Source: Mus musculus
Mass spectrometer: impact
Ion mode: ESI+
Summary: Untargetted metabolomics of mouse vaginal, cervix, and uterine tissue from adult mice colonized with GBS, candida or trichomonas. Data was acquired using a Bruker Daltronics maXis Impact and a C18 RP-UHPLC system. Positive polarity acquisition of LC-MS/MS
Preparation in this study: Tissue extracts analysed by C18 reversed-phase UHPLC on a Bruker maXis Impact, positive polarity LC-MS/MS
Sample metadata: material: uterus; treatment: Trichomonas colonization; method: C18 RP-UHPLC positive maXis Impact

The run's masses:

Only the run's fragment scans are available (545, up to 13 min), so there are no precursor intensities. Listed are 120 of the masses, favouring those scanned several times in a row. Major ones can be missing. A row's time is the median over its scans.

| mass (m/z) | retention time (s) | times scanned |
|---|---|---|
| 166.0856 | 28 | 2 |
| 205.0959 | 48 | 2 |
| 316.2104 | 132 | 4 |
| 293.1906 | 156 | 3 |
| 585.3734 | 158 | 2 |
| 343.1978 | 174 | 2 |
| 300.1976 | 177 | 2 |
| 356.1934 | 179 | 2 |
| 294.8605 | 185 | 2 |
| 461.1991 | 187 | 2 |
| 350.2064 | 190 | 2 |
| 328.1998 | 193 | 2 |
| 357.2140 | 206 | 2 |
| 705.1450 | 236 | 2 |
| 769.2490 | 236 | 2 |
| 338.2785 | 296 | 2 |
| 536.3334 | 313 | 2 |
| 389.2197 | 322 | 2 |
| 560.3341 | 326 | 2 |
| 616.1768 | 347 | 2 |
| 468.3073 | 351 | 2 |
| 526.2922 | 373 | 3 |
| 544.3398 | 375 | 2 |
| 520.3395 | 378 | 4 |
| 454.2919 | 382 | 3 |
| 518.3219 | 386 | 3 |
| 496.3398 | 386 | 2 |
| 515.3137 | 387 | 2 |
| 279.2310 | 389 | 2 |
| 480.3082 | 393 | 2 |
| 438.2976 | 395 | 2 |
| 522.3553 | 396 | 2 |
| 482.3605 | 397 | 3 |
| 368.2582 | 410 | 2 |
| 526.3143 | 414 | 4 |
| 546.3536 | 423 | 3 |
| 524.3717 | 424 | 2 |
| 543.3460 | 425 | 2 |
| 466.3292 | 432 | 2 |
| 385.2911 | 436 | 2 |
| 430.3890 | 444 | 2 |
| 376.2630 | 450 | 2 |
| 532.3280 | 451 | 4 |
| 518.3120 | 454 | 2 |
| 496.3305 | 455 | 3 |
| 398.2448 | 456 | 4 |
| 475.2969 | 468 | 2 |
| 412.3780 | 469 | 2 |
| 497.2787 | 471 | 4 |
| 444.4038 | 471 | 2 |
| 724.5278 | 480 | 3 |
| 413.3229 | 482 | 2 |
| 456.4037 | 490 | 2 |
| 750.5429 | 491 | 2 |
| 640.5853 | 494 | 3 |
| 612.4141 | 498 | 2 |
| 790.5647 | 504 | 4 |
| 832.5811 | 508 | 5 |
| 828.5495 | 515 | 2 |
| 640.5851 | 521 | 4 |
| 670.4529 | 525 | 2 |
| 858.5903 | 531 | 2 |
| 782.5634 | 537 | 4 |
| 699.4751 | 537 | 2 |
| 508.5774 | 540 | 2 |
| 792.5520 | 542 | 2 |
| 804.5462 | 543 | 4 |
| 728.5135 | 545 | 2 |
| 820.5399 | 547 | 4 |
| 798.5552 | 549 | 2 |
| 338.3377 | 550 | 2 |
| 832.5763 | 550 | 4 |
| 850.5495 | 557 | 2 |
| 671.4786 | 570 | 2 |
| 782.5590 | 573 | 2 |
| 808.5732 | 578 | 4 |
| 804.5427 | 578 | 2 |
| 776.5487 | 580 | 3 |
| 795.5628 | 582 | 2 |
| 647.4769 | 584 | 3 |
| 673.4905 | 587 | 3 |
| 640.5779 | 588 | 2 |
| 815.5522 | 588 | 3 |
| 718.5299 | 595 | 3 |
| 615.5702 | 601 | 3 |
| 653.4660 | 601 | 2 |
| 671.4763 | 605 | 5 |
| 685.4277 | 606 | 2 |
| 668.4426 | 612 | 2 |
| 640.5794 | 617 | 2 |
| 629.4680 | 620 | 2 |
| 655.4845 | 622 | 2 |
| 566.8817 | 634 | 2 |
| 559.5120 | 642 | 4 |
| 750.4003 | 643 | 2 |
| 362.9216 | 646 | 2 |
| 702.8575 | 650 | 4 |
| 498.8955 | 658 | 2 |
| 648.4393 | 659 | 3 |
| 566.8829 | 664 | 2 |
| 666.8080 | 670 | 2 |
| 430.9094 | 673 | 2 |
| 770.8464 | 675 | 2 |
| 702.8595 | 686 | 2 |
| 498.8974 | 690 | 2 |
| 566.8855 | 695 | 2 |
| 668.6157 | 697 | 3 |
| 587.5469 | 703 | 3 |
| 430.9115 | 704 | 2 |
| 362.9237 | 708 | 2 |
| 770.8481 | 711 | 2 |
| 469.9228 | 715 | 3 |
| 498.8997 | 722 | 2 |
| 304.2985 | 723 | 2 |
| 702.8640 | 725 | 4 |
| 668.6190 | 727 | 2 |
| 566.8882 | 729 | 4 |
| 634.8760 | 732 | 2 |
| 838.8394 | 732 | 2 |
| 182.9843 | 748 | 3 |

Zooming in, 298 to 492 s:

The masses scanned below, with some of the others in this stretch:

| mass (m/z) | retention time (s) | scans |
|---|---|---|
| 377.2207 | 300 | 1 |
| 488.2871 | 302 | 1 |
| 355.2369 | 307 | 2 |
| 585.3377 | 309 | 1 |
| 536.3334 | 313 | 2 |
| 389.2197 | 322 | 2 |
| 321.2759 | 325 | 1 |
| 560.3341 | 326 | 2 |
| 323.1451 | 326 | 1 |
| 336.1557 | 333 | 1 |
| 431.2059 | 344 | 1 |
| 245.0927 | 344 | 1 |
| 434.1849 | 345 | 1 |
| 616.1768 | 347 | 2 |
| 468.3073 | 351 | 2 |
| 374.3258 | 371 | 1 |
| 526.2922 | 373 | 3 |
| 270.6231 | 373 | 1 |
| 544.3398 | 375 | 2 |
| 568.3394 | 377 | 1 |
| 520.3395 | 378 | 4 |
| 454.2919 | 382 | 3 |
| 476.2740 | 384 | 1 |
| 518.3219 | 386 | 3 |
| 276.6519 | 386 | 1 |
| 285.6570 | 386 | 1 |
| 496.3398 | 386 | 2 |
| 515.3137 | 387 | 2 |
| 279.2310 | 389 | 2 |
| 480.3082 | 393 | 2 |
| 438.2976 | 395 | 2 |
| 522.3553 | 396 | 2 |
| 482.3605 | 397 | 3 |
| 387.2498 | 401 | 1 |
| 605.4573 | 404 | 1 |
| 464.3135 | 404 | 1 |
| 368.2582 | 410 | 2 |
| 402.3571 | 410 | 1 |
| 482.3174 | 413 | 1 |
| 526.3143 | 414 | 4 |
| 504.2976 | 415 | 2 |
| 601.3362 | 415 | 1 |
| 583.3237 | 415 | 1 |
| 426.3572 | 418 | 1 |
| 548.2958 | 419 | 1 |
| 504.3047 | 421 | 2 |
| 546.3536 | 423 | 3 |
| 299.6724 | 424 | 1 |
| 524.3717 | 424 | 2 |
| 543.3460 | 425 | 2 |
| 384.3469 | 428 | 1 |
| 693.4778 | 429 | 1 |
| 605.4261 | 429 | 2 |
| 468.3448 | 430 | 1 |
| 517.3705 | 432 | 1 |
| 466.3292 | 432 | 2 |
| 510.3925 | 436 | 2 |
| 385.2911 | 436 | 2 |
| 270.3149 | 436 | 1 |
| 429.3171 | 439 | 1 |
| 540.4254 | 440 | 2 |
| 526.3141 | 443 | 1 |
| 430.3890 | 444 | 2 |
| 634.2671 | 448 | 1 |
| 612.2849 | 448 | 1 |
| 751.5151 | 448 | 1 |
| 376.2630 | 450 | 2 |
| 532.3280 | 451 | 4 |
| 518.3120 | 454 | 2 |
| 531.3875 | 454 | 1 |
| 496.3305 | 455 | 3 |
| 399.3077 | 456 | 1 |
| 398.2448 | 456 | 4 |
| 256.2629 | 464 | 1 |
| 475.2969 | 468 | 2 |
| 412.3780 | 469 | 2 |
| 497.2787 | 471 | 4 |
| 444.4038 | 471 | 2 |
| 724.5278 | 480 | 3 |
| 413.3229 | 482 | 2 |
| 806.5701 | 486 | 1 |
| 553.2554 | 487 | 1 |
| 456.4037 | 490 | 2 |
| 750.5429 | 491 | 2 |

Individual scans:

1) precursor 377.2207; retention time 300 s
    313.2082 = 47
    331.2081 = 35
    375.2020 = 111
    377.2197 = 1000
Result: Ion formula probably C24H29N2O2+. A better scan would help confirm this.

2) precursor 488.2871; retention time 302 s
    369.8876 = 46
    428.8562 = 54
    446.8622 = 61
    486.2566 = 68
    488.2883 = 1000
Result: Ion formula probably C28H39N3NaO3+. A better scan would help confirm this.

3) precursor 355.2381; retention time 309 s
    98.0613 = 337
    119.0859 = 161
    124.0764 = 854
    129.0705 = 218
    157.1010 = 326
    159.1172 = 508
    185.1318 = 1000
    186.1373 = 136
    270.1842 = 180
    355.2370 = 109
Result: Ion formula probably C22H31N2O2+.
Annotated peaks:
119.0859 = C9H11+
124.0764 = C7H10NO+
129.0705 = C10H9+
157.1010 = C12H13+
159.1172 = C12H15+
185.1318 = C14H17+
270.1842 = C18H24NO+
355.2370 = C22H31N2O2+ (precursor)

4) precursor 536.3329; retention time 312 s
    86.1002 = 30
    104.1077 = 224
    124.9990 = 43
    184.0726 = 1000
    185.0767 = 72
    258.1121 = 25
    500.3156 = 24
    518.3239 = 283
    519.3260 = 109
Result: Likely formula C26H50NO8P ([M+H]+, ion C26H51NO8P+).
Annotated peaks:
104.1077 = C5H14NO+
124.9990 = C2H6O4P+
184.0726 = C5H15NO4P+
518.3239 = C26H49NO7P+

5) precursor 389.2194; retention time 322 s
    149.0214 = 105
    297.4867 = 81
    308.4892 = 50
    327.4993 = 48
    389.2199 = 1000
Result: Ion formula probably C23H30N2NaO2+. A better scan would help confirm this.

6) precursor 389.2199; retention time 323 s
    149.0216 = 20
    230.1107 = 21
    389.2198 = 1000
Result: Ion formula probably C23H30N2NaO2+. A better scan would help confirm this.

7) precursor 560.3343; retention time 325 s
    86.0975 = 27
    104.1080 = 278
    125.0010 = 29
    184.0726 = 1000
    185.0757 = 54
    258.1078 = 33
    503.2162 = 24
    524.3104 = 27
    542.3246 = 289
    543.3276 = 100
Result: Likely formula C28H50NO8P ([M+H]+, ion C28H51NO8P+).
Annotated peaks:
104.1080 = C5H14NO+
184.0726 = C5H15NO4P+
542.3246 = C28H49NO7P+

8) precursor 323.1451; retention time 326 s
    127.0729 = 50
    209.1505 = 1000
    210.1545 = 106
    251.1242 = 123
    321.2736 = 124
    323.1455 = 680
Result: Ion formula probably C15H24NaO6+. A better scan would help confirm this.
Annotated peaks:
127.0729 = C5H12NaO2+
209.1505 = C11H22NaO2+
251.1242 = C12H20NaO4+
323.1455 = C15H24NaO6+ (precursor)

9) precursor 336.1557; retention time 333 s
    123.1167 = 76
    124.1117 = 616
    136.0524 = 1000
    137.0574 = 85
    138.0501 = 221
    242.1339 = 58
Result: Ion formula probably C15H27ClNO5+.
Annotated peaks:
123.1167 = C9H15+
124.1117 = C8H14N+
136.0524 = C5H11ClNO+
Ranked candidates for C15H26ClNO5 [M+H]+:
CC1(C)CC(OC(=O)CCC(=O)O)CC(C)(C)N1OCCCl (in silico), p=15%
other, p=85%

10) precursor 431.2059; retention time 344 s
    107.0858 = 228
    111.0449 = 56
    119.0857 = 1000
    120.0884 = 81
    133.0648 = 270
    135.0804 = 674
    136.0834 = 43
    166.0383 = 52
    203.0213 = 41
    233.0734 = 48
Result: Likely formula C24H30O7 ([M+H]+, ion C24H31O7+).
Annotated peaks:
107.0858 = C8H11+
111.0449 = C6H7O2+
119.0857 = C9H11+
133.0648 = C9H9O+
135.0804 = C9H11O+

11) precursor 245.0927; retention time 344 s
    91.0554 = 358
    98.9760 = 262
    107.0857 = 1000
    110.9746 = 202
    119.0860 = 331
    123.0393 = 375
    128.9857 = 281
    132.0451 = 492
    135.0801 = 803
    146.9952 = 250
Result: Fragments with one fitting formula: 119.0860 C9H11+, 107.0857 C8H11+, 91.0554 C7H7+. Often a marker: 91.0554 (benzyl or tropylium); isomers are possible.

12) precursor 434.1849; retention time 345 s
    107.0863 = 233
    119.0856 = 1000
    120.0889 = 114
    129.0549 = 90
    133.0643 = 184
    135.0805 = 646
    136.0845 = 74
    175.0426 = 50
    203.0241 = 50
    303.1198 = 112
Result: Fragments with one fitting formula: 119.0856 C9H11+, 107.0863 C8H11+.

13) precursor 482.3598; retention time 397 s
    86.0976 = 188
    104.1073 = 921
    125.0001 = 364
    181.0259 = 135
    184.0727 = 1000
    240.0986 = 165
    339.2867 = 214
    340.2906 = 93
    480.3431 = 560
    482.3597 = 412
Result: C24H52NO6P, [M+H]+: LPC O-16:0 or an isomer (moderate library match). Branching and the place of the chain on the backbone are not determined.
Annotated peaks:
86.0976 = C5H12N+
104.1073 = C5H14NO+
125.0001 = C2H6O4P+
184.0727 = C5H15NO4P+
482.3597 = C24H53NO6P+ (precursor)

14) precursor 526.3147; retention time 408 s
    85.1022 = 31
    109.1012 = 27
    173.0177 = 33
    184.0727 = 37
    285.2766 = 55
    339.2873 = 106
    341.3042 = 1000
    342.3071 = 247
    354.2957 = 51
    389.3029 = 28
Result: Composition C24H49NO9P+; not identified further.
Annotated peaks:
339.2873 = C21H39O3+
341.3042 = C21H41O3+

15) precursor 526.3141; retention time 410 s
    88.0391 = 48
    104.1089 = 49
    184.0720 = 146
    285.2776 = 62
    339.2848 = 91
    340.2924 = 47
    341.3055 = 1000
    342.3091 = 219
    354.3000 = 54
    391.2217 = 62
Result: Composition C24H49NO9P+; not identified further. Class: Glycerophospholipids.
Annotated peaks:
88.0391 = C3H6NO2+
285.2776 = C18H37O2+
341.3055 = C21H41O3+
354.3000 = C21H40NO3+

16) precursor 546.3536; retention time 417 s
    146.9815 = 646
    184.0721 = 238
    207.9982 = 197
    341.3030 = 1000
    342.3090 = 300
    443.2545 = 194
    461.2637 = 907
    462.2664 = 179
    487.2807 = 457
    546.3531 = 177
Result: Probably LPC 18:0, C26H54NO7P, as [M+Na]+.
Annotated peaks:
146.9815 = C2H5NaO4P+
207.9982 = C3H8NNaO6P+
341.3030 = C21H41O3+
443.2545 = C21H41NaO6P+
461.2637 = C21H43NaO7P+
487.2807 = C23H45NaO7P+
546.3531 = C26H54NNaO7P+ (precursor)

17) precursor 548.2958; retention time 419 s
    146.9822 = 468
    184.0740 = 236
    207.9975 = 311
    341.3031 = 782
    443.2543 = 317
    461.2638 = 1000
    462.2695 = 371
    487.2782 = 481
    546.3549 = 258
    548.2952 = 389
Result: Tentatively the lipid LPS 18:0 (C24H48NO9P, [M+Na]+).
Annotated peaks:
146.9822 = C2H5NaO4P+
207.9975 = C3H8NNaO6P+
341.3031 = C21H41O3+
487.2782 = C23H45NaO7P+
548.2952 = C24H48NNaO9P+ (precursor)

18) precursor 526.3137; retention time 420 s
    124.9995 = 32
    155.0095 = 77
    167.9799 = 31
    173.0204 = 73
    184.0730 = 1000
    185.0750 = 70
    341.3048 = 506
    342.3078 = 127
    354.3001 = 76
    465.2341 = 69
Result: Elutes with scan 17, and the two masses fit one molecule, C24H48NO9P, as [M+Na]+ there and [M+H]+ here. Tentatively the lipid LPS 18:0 (C24H48NO9P, [M+H]+).
Annotated peaks:
155.0095 = C3H8O5P+
173.0204 = C3H10O6P+
184.0730 = C5H15NO4P+
341.3048 = C21H41O3+
354.3001 = C21H40NO3+

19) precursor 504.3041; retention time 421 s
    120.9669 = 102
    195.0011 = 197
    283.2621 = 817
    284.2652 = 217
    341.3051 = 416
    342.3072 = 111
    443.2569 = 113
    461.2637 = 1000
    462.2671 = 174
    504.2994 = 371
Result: [M+Na]+ of C23H48NO7P. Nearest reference: LPE 18:0; the fit is partial.
Annotated peaks:
341.3051 = C21H41O3+
443.2569 = C21H41NaO6P+
461.2637 = C21H43NaO7P+

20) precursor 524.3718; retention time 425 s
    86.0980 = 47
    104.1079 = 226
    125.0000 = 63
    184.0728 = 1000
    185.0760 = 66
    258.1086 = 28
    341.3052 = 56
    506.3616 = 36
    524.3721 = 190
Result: Elutes with scan 16, and the two masses fit one molecule, C26H54NO7P, as [M+Na]+ there and [M+H]+ here. Level 3: LPC 18:0 | C26H54NO7P | [M+H]+. Branching and the place of the chain on the backbone are not determined.
Annotated peaks:
104.1079 = C5H14NO+
125.0000 = C2H6O4P+
184.0728 = C5H15NO4P+
341.3052 = C21H41O3+
524.3721 = C26H55NO7P+ (precursor)

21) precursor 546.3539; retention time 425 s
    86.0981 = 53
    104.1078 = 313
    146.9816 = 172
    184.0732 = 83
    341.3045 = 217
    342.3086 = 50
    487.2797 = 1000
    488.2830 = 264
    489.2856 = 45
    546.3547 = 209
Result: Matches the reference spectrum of LPC 18:0: C26H54NO7P, ion [M+Na]+. Branching and the place of the chain on the backbone are not determined.
Annotated peaks:
104.1078 = C5H14NO+
146.9816 = C2H5NaO4P+
341.3045 = C21H41O3+
487.2797 = C23H45NaO7P+
546.3547 = C26H54NNaO7P+ (precursor)

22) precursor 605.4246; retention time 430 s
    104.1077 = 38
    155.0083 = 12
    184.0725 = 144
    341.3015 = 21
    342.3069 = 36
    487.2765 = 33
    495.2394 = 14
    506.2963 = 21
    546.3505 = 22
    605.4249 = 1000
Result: Neutral losses: C3H9N to 546.3505. Fragments with one fitting formula: 104.1077 C5H14NO+. Often a marker: 104.1077 (choline); isomers are possible.

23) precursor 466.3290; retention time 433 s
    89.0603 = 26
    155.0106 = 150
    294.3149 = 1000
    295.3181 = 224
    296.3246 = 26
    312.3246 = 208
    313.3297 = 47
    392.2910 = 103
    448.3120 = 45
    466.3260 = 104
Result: Likely formula C23H48NO6P ([M+H]+, ion C23H49NO6P+). Class: Glycerophospholipids.
Annotated peaks:
155.0106 = C3H8O5P+
294.3149 = C20H40N+
312.3246 = C20H42NO+
392.2910 = C20H43NO4P+
466.3260 = C23H49NO6P+ (precursor)
Ranked candidates for C23H48NO6P [M+H]+:
CCCCCCCCC=CCCCCCCCCNCCOP(=O)(O)OCC(O)CO (in silico), p=9%
other, p=91%

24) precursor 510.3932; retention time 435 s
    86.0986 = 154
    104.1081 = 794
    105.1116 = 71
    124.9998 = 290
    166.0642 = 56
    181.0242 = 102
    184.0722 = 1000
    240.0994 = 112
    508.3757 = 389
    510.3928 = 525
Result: C26H56NO6P, [M+H]+: LPC O-18:0 or an isomer (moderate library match). Branching and the place of the chain on the backbone are not determined.
Annotated peaks:
104.1081 = C5H14NO+
124.9998 = C2H6O4P+
510.3928 = C26H57NO6P+ (precursor)

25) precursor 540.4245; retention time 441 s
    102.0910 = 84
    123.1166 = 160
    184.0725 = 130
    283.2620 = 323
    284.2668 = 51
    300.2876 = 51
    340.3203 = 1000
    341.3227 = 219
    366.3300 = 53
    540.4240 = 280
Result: Likely formula C31H57NO6 ([M+H]+, ion C31H58NO6+). Class: Fatty Acyls.
Annotated peaks:
102.0910 = C5H12NO+
123.1166 = C9H15+
283.2620 = C18H35O2+
340.3203 = C21H42NO2+
540.4240 = C31H58NO6+ (precursor)
Ranked candidates for C31H57NO6 [M+H]+:
CCCCCCCCCCCCCCCC(=O)OCCN1C(C)(C)CC(OC(=O)CCC(=O)O)CC1(C)C (in silico), p=23%
other, p=77%

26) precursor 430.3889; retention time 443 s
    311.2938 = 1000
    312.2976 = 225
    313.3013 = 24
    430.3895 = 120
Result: [M]+ of C25H52NO4; a weak lead is bis(2-hydroxyethyl)-methyl-(2-octadecanoyloxyethyl)azanium, CCCCCCCCCCCCCCCCCC(=O)OCC[N+](C)(CCO)CCO or something close to it.
Annotated peaks:
311.2938 = C20H39O2+
430.3895 = C25H52NO4+ (precursor)

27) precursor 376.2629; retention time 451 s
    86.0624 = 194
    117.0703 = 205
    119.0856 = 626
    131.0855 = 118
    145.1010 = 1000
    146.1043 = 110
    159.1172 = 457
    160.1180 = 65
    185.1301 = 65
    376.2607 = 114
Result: Composition C26H34NO+; not identified further.
Annotated peaks:
117.0703 = C9H9+
119.0856 = C9H11+
131.0855 = C10H11+
145.1010 = C11H13+
159.1172 = C12H15+
376.2607 = C26H34NO+ (precursor)

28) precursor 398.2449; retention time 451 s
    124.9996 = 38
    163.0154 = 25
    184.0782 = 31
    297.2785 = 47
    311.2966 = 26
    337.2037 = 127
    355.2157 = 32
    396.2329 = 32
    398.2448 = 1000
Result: Composition C26H33NNaO+; not identified further. This ion alone may not settle the call.

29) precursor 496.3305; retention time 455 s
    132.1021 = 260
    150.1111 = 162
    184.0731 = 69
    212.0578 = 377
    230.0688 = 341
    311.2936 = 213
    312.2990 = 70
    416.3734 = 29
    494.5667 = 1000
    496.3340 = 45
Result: Likely formula C24H49NO7S ([M+H]+, ion C24H50NO7S+).
Annotated peaks:
132.1021 = C6H14NO2+
212.0578 = C6H14NO5S+
230.0688 = C6H16NO6S+
311.2936 = C20H39O2+
496.3340 = C24H50NO7S+ (precursor)
Ranked candidates for C24H49NO7S [M+H]+:
CCCCCCCCCCCCCCCCCC(=O)OCCN(CCO)CCOS(=O)(=O)O (in silico), p=21%
other, p=79%

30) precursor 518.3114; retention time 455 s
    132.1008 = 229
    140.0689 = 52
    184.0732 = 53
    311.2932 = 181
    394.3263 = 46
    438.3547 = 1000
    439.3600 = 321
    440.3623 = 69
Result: Elutes with scan 29, and together they fit one molecule, C24H49NO7S, as [M+H]+ there and [M+Na]+ here. The ion is then C24H49NNaO7S+.
Annotated peaks:
140.0689 = C5H11NNaO2+
311.2932 = C20H39O2+
438.3547 = C24H49NNaO4+
Ranked candidates for C24H49NO7S [M+Na]+:
CCCCCCCCCCCCCCCCCC(=O)OCCN(CCO)CCOS(=O)(=O)O (in silico), p=21%
other, p=79%

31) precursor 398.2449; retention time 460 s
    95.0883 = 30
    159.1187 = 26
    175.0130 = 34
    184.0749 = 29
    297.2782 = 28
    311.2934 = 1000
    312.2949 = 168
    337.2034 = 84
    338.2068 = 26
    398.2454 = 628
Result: Composition C26H33NNaO+; not identified further. This ion alone may not settle the call. Much of the strong signal is not assigned to this ion.

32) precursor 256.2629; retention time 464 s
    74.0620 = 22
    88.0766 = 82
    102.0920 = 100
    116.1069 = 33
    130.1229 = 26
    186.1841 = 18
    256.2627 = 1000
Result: Likely Palmitamide, CCCCCCCCCCCCCCCC(N)=O or a close isomer (C16H33NO, [M+H]+). Class: Fatty Acyls.
Annotated peaks:
88.0766 = C4H10NO+
102.0920 = C5H12NO+
116.1069 = C6H14NO+
130.1229 = C7H16NO+
256.2627 = C16H34NO+ (precursor)

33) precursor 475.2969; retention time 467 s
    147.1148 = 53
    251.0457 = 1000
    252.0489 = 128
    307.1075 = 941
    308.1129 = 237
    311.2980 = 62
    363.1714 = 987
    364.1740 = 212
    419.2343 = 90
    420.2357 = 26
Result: Likely formula C28H43O4P ([M+H]+, ion C28H44O4P+).
Annotated peaks:
251.0457 = C12H12O4P+
307.1075 = C16H20O4P+
363.1714 = C20H28O4P+
419.2343 = C24H36O4P+

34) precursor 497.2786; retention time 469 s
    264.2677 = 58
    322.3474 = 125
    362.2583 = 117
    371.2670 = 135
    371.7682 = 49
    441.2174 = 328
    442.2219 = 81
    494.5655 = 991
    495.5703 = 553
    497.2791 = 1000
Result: Appears at about the same time as scan 33, and the two masses fit one molecule, C28H43O4P, as [M+H]+ there and [M+Na]+ here. Going by this scan only: Ion formula probably C24H41N4O5S+. A better scan would help confirm this. Much of the strong signal is not assigned to this ion.

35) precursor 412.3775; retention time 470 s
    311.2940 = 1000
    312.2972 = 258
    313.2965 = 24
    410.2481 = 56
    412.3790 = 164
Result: Ion formula probably C25H50NO3+.
Annotated peaks:
311.2940 = C20H39O2+
412.3790 = C25H50NO3+ (precursor)
Ranked candidates for C25H50NO3 [M]+:
2-(4-methylmorpholin-4-ium-4-yl)ethyl octadecanoate, CCCCCCCCCCCCCCCCCC(=O)OCC[N+]1(C)CCOCC1, p=24%
other, p=76%

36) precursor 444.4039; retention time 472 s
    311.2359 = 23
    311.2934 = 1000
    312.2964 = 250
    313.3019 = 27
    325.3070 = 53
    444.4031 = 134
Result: Ion formula probably C26H54NO4+.
Annotated peaks:
311.2934 = C20H39O2+
444.4031 = C26H54NO4+ (precursor)
Ranked candidates for C26H54NO4 [M]+:
CCCCCCCCCCCCCCCCCC(=O)OCC[N+](C)(C)CCOCCO (in silico), p=11%
other, p=89%

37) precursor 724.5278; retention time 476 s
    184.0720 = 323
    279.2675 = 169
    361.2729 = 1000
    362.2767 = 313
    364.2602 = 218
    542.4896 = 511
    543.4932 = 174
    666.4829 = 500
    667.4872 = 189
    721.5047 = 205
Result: Composition C41H75NO7P+; not identified further. Class: Glycerophospholipids.
Annotated peaks:
279.2675 = C19H35O+
361.2729 = C23H37O3+
364.2602 = C18H39NO4P+
666.4829 = C38H69NO6P+

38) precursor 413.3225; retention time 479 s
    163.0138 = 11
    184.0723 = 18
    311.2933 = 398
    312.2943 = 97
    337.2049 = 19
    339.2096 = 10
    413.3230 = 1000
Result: Not annotated.

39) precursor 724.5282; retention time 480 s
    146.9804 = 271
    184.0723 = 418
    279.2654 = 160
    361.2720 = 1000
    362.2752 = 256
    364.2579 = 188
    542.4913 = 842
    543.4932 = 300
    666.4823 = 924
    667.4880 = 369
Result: Composition C41H75NO7P+; not identified further. Class: Glycerophospholipids.
Annotated peaks:
184.0723 = C5H15NO4P+
361.2720 = C23H37O3+
666.4823 = C38H69NO6P+

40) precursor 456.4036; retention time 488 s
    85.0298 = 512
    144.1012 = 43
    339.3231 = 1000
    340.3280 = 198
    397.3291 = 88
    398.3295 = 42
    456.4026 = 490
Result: [M+H]+ of CAR 20:0, C27H53NO4 (rule-based lipid annotation).
Annotated peaks:
144.1012 = C7H14NO2+
397.3291 = C24H45O4+
456.4026 = C27H54NO4+ (precursor)

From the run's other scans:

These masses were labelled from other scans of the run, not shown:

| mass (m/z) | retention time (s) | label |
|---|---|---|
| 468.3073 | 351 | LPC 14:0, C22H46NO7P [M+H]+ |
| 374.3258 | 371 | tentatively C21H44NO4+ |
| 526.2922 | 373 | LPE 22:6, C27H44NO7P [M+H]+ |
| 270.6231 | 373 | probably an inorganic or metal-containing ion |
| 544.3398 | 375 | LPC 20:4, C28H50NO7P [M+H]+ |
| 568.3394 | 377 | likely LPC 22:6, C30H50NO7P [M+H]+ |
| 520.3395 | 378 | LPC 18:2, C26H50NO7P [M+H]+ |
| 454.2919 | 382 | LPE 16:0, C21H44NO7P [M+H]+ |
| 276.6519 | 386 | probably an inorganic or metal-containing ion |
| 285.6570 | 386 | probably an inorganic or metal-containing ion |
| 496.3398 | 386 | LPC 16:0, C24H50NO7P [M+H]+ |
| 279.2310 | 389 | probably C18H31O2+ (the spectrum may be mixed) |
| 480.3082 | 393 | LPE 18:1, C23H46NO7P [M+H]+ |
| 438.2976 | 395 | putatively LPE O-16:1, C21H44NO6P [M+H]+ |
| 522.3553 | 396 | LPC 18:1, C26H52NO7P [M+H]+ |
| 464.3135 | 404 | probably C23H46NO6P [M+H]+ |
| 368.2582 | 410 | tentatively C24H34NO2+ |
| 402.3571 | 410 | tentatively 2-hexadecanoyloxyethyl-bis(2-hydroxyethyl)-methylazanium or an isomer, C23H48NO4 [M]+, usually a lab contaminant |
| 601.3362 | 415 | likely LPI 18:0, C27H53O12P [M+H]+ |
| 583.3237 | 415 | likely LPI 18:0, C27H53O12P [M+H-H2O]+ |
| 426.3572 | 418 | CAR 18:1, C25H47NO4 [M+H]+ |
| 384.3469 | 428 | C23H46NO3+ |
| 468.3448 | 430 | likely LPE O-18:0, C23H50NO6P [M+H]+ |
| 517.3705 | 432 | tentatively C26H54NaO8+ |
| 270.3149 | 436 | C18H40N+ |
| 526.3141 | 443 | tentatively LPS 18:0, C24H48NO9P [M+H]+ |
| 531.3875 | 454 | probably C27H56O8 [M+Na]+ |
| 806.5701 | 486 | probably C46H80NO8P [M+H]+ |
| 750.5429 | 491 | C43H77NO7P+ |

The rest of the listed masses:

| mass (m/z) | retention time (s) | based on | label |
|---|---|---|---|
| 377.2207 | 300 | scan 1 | tentatively C24H29N2O2+ |
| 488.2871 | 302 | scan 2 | tentatively C28H39N3NaO3+ |
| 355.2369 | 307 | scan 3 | tentatively C22H31N2O2+ |
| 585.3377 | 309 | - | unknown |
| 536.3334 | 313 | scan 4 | probably C26H50NO8P [M+H]+ |
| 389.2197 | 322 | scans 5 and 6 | tentatively C23H30N2NaO2+ |
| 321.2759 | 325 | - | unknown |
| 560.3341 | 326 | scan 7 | probably C28H50NO8P [M+H]+ |
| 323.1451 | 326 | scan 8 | tentatively C15H24NaO6+ |
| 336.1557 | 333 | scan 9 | tentatively C15H27ClNO5+ |
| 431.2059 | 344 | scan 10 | probably C24H30O7 [M+H]+ |
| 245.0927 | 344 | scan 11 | unknown |
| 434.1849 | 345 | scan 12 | unknown |
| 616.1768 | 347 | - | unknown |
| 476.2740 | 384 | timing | probably [M+Na]+ of the molecule that gives 454.2919 (LPE 16:0) |
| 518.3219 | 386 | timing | probably [M+Na]+ of the molecule that gives 496.3398 (LPC 16:0) |
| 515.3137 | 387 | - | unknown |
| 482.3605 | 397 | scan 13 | tentatively LPC O-16:0 or an isomer, C24H52NO6P [M+H]+ |
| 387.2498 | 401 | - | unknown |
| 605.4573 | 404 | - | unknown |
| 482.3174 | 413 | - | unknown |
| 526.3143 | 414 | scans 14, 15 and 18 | tentatively LPS 18:0, C24H48NO9P [M+H]+ |
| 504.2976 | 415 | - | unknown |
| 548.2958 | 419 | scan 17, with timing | probably [M+Na]+ of the molecule that gives 526.3143 (tentatively LPS 18:0) |
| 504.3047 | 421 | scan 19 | tentatively LPE 18:0 or an isomer, C23H48NO7P [M+Na]+ |
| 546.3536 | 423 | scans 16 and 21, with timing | probably [M+Na]+ of the molecule that gives 524.3717 (LPC 18:0) |
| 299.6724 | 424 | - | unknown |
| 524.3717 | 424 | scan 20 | LPC 18:0, C26H54NO7P [M+H]+ |
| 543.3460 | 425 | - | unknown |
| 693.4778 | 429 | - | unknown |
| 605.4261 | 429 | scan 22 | unknown |
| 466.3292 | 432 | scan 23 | probably C23H48NO6P [M+H]+ |
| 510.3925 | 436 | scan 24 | tentatively LPC O-18:0 or an isomer, C26H56NO6P [M+H]+ |
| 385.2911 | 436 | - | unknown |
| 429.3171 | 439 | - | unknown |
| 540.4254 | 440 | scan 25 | probably C31H57NO6 [M+H]+ |
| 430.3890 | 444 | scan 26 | tentatively bis(2-hydroxyethyl)-methyl-(2-octadecanoyloxyethyl)azanium or an isomer, C25H52NO4 [M]+, usually a lab contaminant |
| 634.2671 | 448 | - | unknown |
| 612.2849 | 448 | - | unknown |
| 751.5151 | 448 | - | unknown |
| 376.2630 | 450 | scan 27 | C26H34NO+ |
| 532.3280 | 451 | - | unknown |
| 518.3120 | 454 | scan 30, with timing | probably [M+Na]+ of the molecule that gives 496.3305 (C24H49NO7S) |
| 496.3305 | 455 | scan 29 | probably C24H49NO7S [M+H]+ |
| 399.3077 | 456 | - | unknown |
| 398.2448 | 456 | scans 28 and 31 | probably C26H33NNaO+ |
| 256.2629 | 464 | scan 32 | likely Palmitamide or an isomer, C16H33NO [M+H]+, usually a lab contaminant |
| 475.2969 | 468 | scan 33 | probably C28H43O4P [M+H]+ |
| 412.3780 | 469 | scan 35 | tentatively C25H50NO3+ |
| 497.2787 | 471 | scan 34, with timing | tentatively C24H41N4O5S+ (the spectrum may be mixed), though it may just be [M+Na]+ of the molecule that gives 475.2969 (C28H43O4P) |
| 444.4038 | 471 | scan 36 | tentatively C26H54NO4+ |
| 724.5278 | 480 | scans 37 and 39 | C41H75NO7P+ |
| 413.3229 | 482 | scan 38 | unknown |
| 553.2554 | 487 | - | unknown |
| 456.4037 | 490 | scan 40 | CAR 20:0, C27H53NO4 [M+H]+ |

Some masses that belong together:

- At 382 s, 2 masses probably come from one molecule, LPE 16:0 (C21H44NO7P): 454.2919 [M+H]+ and 476.2740 [M+Na]+.
- At 386 s, 2 masses probably come from one molecule, LPC 16:0 (C24H50NO7P): 496.3398 [M+H]+ and 518.3219 [M+Na]+.
- At 414 s, 2 masses probably come from one molecule, tentatively LPS 18:0 (C24H48NO9P): 526.3143 [M+H]+ and 548.2958 [M+Na]+.
- At 424 s, 2 masses probably come from one molecule, LPC 18:0 (C26H54NO7P): 524.3717 [M+H]+ and 546.3536 [M+Na]+.
- At 455 s, 2 masses probably come from one molecule, C24H49NO7S: 496.3305 [M+H]+ and 518.3120 [M+Na]+.